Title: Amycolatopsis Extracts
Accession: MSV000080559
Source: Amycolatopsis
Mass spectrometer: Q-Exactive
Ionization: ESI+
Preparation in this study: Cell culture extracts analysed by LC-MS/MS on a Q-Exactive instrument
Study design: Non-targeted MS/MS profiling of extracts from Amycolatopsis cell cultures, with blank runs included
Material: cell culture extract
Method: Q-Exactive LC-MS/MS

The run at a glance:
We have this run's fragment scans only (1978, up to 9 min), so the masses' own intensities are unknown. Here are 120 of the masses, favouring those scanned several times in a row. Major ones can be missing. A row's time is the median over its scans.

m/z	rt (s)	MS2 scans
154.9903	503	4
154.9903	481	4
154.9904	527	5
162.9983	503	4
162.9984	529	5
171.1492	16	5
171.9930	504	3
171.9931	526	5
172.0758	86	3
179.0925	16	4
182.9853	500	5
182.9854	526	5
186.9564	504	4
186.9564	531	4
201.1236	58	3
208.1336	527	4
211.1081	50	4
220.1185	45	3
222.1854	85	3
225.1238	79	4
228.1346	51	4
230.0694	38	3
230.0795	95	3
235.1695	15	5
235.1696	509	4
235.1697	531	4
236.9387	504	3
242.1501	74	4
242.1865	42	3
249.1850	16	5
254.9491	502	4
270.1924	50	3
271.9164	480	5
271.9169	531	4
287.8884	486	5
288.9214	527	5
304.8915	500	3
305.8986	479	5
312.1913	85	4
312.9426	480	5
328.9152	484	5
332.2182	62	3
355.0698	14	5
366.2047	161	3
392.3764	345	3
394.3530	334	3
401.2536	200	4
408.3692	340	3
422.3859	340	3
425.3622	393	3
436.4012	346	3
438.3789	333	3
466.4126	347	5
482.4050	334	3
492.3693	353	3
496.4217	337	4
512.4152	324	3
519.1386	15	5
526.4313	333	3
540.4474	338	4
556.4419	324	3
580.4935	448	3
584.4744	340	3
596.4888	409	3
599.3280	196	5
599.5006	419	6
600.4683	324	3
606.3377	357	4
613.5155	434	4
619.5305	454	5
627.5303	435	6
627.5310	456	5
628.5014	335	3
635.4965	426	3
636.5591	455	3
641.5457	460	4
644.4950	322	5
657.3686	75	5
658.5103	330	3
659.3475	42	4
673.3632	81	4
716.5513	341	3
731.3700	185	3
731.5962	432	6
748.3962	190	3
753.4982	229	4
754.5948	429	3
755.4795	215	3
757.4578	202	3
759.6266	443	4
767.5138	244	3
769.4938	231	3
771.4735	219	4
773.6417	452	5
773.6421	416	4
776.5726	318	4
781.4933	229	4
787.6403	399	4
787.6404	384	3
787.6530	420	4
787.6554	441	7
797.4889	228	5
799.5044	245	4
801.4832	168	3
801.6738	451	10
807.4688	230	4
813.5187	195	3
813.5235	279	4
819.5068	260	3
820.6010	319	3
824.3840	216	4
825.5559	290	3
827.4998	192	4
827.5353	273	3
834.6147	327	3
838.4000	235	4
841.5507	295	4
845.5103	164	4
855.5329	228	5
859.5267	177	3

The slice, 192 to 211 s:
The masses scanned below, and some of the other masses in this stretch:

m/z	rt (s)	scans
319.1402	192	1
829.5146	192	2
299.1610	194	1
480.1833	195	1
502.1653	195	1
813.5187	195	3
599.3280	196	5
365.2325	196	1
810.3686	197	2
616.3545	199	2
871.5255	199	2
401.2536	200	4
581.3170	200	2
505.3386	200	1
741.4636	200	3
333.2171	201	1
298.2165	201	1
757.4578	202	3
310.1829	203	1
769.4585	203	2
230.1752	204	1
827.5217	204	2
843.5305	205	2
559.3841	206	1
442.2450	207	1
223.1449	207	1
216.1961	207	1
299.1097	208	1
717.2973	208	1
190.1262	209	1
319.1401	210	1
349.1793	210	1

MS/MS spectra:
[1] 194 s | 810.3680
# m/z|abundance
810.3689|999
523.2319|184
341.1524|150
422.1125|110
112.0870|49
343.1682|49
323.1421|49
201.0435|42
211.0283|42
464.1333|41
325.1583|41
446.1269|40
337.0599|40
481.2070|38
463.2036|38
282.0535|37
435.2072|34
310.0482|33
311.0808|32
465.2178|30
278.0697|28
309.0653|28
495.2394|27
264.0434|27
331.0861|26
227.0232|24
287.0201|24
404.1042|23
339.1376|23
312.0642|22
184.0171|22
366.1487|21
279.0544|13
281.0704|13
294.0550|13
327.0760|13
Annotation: Low-mass fragments fit 112.0870 C5H10N3+.

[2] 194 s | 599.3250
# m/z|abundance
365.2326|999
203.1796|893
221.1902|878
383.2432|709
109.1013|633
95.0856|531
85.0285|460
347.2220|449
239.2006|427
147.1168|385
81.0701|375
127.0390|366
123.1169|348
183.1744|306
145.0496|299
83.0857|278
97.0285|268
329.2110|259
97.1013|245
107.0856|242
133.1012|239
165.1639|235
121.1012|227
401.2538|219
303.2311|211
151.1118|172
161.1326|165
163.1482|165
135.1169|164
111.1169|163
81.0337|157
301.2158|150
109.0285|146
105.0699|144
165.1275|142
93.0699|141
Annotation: Likely formula C27H50O14 ([M+H]+, ion C27H51O14+).
Assigned peaks:
  401.2538: C21H37O7+
  329.2110: C21H29O3+
  303.2311: C20H31O2+
  301.2158: C20H29O2+
  239.2006: C15H27O2+
  221.1902: C15H25O+
  203.1796: C15H23+
  183.1744: C12H23O+
  165.1639: C12H21+
  165.1275: C11H17O+
  163.1482: C12H19+
  161.1326: C12H17+
  151.1118: C10H15O+
  147.1168: C11H15+
  145.0496: C6H9O4+
  135.1169: C10H15+
  133.1012: C10H13+
  127.0390: C6H7O3+
  123.1169: C9H15+
  121.1012: C9H13+
  111.1169: C8H15+
  109.1013: C8H13+
  109.0285: C6H5O2+
  107.0856: C8H11+
  105.0699: C8H9+
  97.1013: C7H13+
  97.0285: C5H5O2+
  95.0856: C7H11+
  93.0699: C7H9+
  85.0285: C4H5O2+
  83.0857: C6H11+
  81.0701: C6H9+
  81.0337: C5H5O+

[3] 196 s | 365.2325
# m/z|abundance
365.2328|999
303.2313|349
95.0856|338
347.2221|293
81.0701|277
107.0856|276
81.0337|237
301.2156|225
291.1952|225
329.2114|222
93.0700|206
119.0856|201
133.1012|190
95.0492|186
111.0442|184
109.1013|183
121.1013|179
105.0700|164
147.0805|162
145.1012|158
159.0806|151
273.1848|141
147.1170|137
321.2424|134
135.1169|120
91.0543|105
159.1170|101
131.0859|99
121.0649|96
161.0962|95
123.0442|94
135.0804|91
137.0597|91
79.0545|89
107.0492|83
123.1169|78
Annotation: Composition C21H33O5+; not identified further.
Assigned peaks:
  365.2328: C21H33O5+ precursor
  347.2221: C21H31O4+ (H2O lost)
  329.2114: C21H29O3+ (2 H2O lost)
  321.2424: C20H33O3+ (CO2 lost)
  303.2313: C20H31O2+ (CH2O3 lost)
  301.2156: C20H29O2+ (CH2O2 + H2O lost)
  291.1952: C18H27O3+ (C3H6O2 lost)
  273.1848: C18H25O2+ (C3H8O3 lost)
  161.0962: C11H13O+
  159.1170: C12H15+
  159.0806: C11H11O+
  147.1170: C11H15+
  147.0805: C10H11O+
  145.1012: C11H13+
  137.0597: C8H9O2+
  135.1169: C10H15+
  135.0804: C9H11O+
  133.1012: C10H13+
  131.0859: C10H11+
  123.1169: C9H15+
  123.0442: C7H7O2+
  121.1013: C9H13+
  121.0649: C8H9O+
  119.0856: C9H11+
  111.0442: C6H7O2+
  109.1013: C8H13+
  107.0856: C8H11+
  107.0492: C7H7O+
  105.0700: C8H9+
  95.0856: C7H11+
  95.0492: C6H7O+
  93.0700: C7H9+
  91.0543: C7H7+
  81.0701: C6H9+
  81.0337: C5H5O+
  79.0545: C6H7+

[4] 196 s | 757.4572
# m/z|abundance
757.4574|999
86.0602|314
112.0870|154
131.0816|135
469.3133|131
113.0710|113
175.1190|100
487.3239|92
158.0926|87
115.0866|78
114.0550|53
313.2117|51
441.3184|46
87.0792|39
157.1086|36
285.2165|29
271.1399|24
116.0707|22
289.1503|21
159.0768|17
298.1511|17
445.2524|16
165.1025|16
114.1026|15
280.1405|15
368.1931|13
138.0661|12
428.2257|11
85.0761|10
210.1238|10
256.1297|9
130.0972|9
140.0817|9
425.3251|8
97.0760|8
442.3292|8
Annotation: Low-mass fragments fit 165.1025 C9H13N2O+, 131.0816 C5H11N2O2+, 116.0707 C5H10NO2+, 115.0866 C5H11N2O+, 114.0550 C5H8NO2+, 113.0710 C5H9N2O+, 112.0870 C5H10N3+, 86.0602 C4H8NO+.

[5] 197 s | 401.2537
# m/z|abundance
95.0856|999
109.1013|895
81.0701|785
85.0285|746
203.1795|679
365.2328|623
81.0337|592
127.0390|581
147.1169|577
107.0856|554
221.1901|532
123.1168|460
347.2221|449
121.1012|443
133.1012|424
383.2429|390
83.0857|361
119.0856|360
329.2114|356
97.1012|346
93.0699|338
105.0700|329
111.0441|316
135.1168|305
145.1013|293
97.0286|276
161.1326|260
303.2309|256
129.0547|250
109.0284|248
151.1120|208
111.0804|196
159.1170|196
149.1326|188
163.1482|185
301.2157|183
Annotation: Composition C21H37O7+; not identified further.
Assigned peaks:
  383.2429: C21H35O6+ (H2O lost)
  365.2328: C21H33O5+ (2 H2O lost)
  347.2221: C21H31O4+ (3 H2O lost)
  329.2114: C21H29O3+
  303.2309: C20H31O2+
  301.2157: C20H29O2+
  221.1901: C15H25O+
  203.1795: C15H23+
  163.1482: C12H19+
  161.1326: C12H17+
  159.1170: C12H15+
  151.1120: C10H15O+
  149.1326: C11H17+
  147.1169: C11H15+
  145.1013: C11H13+
  135.1168: C10H15+
  133.1012: C10H13+
  129.0547: C6H9O3+
  127.0390: C6H7O3+
  123.1168: C9H15+
  121.1012: C9H13+
  119.0856: C9H11+
  111.0804: C7H11O+
  111.0441: C6H7O2+
  109.1013: C8H13+
  109.0284: C6H5O2+
  107.0856: C8H11+
  105.0700: C8H9+
  97.1012: C7H13+
  97.0286: C5H5O2+
  95.0856: C7H11+
  93.0699: C7H9+
  85.0285: C4H5O2+
  83.0857: C6H11+
  81.0701: C6H9+
  81.0337: C5H5O+

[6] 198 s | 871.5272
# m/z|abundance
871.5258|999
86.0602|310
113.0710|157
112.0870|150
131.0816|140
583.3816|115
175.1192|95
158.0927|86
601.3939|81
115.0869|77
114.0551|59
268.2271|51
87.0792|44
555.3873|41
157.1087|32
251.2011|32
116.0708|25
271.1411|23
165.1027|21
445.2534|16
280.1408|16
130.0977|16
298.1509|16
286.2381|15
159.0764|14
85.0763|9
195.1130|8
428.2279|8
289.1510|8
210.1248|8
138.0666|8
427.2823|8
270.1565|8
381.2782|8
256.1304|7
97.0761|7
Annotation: Low-mass fragments fit 165.1027 C9H13N2O+, 131.0816 C5H11N2O2+, 116.0708 C5H10NO2+, 115.0869 C5H11N2O+, 114.0551 C5H8NO2+, 113.0710 C5H9N2O+, 86.0602 C4H8NO+.

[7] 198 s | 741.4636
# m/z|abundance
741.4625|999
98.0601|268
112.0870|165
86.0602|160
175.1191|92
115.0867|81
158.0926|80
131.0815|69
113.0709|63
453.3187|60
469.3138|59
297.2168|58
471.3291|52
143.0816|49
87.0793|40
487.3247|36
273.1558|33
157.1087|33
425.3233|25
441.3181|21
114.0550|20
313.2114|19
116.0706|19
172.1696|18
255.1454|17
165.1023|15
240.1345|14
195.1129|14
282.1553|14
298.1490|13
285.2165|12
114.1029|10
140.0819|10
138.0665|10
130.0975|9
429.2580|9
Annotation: Low-mass fragments fit 143.0816 C6H11N2O2+, 131.0815 C5H11N2O2+, 116.0706 C5H10NO2+, 115.0867 C5H11N2O+, 114.0550 C5H8NO2+, 113.0709 C5H9N2O+, 86.0602 C4H8NO+.

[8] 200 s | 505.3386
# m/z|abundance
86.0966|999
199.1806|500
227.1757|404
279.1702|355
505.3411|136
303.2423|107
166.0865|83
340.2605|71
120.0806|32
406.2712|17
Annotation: [M+H]+ of C27H44N4O5; a weak lead is CC(C)CC(N)C(=O)NC(CC(C)C)C(=O)NC(CC(C)C)C(=O)NC(Cc1ccccc1)C(=O)O or something close to it. Likely class: Polypeptides.
Assigned peaks:
  505.3411: C27H45N4O5+ precursor
  340.2605: C18H34N3O3+
  303.2423: C19H31N2O+
  279.1702: C15H23N2O3+
  227.1757: C12H23N2O2+
  199.1806: C11H23N2O+
  166.0865: C9H12NO2+
  86.0966: C5H12N+
Structure candidates for C27H44N4O5 [M+H]+, most likely first:
  CC(C)CC(N)C(=O)NC(CC(C)C)C(=O)NC(CC(C)C)C(=O)NC(Cc1ccccc1)C(=O)O (15%)
  CCC(C)C(N)C(=O)NC(C(=O)NC(C(=O)NC(Cc1ccccc1)C(=O)O)C(C)CC)C(C)CC (6%)
  none of these (79%)

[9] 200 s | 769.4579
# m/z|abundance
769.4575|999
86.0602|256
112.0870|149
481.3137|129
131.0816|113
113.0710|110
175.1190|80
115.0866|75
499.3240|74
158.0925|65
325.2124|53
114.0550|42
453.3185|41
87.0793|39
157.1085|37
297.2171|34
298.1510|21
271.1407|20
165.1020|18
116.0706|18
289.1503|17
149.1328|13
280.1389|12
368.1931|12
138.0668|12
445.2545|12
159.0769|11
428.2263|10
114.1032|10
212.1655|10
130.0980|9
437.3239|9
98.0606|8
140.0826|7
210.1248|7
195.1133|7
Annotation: Low-mass fragments fit 149.1328 C11H17+, 131.0816 C5H11N2O2+, 116.0706 C5H10NO2+, 115.0866 C5H11N2O+, 114.0550 C5H8NO2+, 113.0710 C5H9N2O+, 112.0870 C5H10N3+, 86.0602 C4H8NO+.

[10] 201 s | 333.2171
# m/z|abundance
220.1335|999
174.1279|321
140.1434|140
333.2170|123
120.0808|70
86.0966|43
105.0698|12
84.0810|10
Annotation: Ion C19H29N2O3+; neutral C19H28N2O3, RDBE 7; structure open.
Assigned peaks:
  333.2170: C19H29N2O3+ precursor
  220.1335: C13H18NO2+
  174.1279: C12H16N+
  140.1434: C9H18N+
  120.0808: C8H10N+
  86.0966: C5H12N+

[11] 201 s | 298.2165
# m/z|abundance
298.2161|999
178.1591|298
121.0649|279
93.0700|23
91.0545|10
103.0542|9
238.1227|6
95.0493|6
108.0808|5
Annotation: Likely formula C20H27NO ([M+H]+, ion C20H28NO+). Likely class: Benzene and substituted derivatives.
Assigned peaks:
  298.2161: C20H28NO+ precursor
  178.1591: C12H20N+
  121.0649: C8H9O+
  93.0700: C7H9+
Structure candidates for C20H27NO [M+H]+, most likely first:
  4-[2-(6-phenylhexylamino)ethyl]phenol, Oc1ccc(CCNCCCCCCc2ccccc2)cc1 (48%)
  none of these (52%)

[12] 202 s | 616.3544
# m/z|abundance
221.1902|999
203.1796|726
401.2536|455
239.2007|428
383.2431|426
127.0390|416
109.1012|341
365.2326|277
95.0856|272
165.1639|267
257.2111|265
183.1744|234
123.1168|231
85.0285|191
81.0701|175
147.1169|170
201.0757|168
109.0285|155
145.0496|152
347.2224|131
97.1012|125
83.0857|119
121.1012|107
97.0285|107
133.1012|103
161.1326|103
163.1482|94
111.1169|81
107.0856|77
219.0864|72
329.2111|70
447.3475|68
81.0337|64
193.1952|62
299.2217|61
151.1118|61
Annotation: Comes out with scan 2, and the two masses fit one molecule, C27H50O14, as [M+H]+ there and [M+NH4]+ here. So this ion is probably C27H54NO14+.
Assigned peaks:
  329.2111: C21H29O3+
  299.2217: C17H31O4+
  257.2111: C15H29O3+
  239.2007: C15H27O2+
  221.1902: C15H25O+
  219.0864: C9H15O6+
  203.1796: C15H23+
  201.0757: C9H13O5+
  193.1952: C14H25+
  183.1744: C12H23O+
  165.1639: C12H21+
  163.1482: C12H19+
  161.1326: C12H17+
  151.1118: C10H15O+
  147.1169: C11H15+
  145.0496: C6H9O4+
  133.1012: C10H13+
  127.0390: C6H7O3+
  123.1168: C9H15+
  121.1012: C9H13+
  111.1169: C8H15+
  109.1012: C8H13+
  109.0285: C6H5O2+
  107.0856: C8H11+
  97.1012: C7H13+
  97.0285: C5H5O2+
  95.0856: C7H11+
  85.0285: C4H5O2+
  83.0857: C6H11+
  81.0701: C6H9+
  81.0337: C5H5O+

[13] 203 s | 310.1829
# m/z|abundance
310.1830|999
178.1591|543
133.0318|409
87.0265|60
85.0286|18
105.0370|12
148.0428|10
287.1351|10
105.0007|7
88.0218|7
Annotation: Formula candidates: C17H28NO2S+, score 0.84. Top candidate: [M+H]+ of C17H27NO2S. Assuming C17H28NO2S+: peaks explained: 178.1591 C12H20N+, 133.0318 C5H9O2S+, 87.0265 C4H7S+.

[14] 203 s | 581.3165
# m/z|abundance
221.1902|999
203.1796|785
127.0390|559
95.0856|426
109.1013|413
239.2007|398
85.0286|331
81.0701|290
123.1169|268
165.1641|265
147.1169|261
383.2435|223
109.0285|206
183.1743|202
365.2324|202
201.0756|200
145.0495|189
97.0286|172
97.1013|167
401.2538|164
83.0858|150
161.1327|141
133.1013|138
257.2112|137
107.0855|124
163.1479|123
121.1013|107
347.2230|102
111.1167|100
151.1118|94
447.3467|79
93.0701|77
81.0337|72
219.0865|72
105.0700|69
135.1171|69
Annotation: Elutes with scan 2, and the two masses fit one molecule, C27H50O14, as [M+H]+ there and [M+H-H2O]+ here. So this ion is probably C27H49O13+.
Assigned peaks:
  401.2538: C21H37O7+
  383.2435: C21H35O6+
  257.2112: C15H29O3+
  239.2007: C15H27O2+
  221.1902: C15H25O+
  219.0865: C9H15O6+
  203.1796: C15H23+
  201.0756: C9H13O5+
  183.1743: C12H23O+
  165.1641: C12H21+
  163.1479: C12H19+
  161.1327: C12H17+
  151.1118: C10H15O+
  147.1169: C11H15+
  145.0495: C6H9O4+
  135.1171: C10H15+
  133.1013: C10H13+
  127.0390: C6H7O3+
  123.1169: C9H15+
  121.1013: C9H13+
  111.1167: C8H15+
  109.1013: C8H13+
  109.0285: C6H5O2+
  107.0855: C8H11+
  105.0700: C8H9+
  97.1013: C7H13+
  97.0286: C5H5O2+
  95.0856: C7H11+
  93.0701: C7H9+
  85.0286: C4H5O2+
  83.0858: C6H11+
  81.0701: C6H9+
  81.0337: C5H5O+

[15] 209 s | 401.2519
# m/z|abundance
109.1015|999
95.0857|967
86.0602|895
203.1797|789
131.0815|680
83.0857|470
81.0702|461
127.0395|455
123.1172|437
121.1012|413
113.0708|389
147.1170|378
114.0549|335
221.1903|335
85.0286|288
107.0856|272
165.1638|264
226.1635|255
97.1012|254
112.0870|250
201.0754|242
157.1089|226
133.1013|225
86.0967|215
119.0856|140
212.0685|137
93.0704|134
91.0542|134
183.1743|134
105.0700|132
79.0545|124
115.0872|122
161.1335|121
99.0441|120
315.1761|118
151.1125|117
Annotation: Low-mass fragments fit 165.1638 C12H21+, 161.1335 C12H17+, 151.1125 C10H15O+, 147.1170 C11H15+, 133.1013 C10H13+, 131.0815 C5H11N2O2+, 127.0395 C6H7O3+, 123.1172 C9H15+, 121.1012 C9H13+, 119.0856 C9H11+, 115.0872 C5H11N2O+, 114.0549 C5H8NO2+, 113.0708 C5H9N2O+, 109.1015 C8H13+, 107.0856 C8H11+, 105.0700 C8H9+, 97.1012 C7H13+, 95.0857 C7H11+, 93.0704 C7H9+, 91.0542 C7H7+, 86.0967 C5H12N+, 86.0602 C4H8NO+, 85.0286 C4H5O2+, 83.0857 C6H11+, 81.0702 C6H9+, 79.0545 C6H7+.

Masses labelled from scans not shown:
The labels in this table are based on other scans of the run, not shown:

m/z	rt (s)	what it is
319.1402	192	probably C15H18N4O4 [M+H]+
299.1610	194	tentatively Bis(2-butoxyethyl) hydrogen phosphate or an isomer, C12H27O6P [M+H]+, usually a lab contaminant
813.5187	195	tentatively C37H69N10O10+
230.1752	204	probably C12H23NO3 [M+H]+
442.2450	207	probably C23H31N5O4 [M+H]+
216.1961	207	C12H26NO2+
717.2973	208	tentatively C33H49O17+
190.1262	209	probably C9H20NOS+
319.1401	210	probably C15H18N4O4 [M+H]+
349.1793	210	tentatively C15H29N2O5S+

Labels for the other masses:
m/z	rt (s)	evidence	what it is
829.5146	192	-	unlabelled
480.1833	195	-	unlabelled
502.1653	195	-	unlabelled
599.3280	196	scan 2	probably C27H50O14 [M+H]+
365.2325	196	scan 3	C21H33O5+
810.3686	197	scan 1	unlabelled
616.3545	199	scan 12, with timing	probably [M+NH4]+ of the molecule that gives 599.3280 (C27H50O14)
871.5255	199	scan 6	unlabelled
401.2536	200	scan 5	C21H37O7+
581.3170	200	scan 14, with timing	probably [M+H-H2O]+ of the molecule that gives 599.3280 (C27H50O14)
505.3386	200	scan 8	tentatively CC(C)CC(N)C(=O)NC(CC(C)C)C(=O)NC(CC(C)C)C(=O)NC(Cc1ccccc1)C(=O)O or an isomer, C27H44N4O5 [M+H]+
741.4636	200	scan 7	unlabelled
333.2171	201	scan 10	C19H29N2O3+
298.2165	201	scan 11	probably C20H27NO [M+H]+
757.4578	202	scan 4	unlabelled
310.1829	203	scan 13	unlabelled
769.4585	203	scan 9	unlabelled
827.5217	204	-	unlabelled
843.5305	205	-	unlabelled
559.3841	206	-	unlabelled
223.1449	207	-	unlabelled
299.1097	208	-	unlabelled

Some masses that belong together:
- At 196 s, 3 masses probably come from one molecule, C27H50O14: 599.3280 [M+H]+, 616.3545 [M+NH4]+ and 581.3170 [M+H-H2O]+.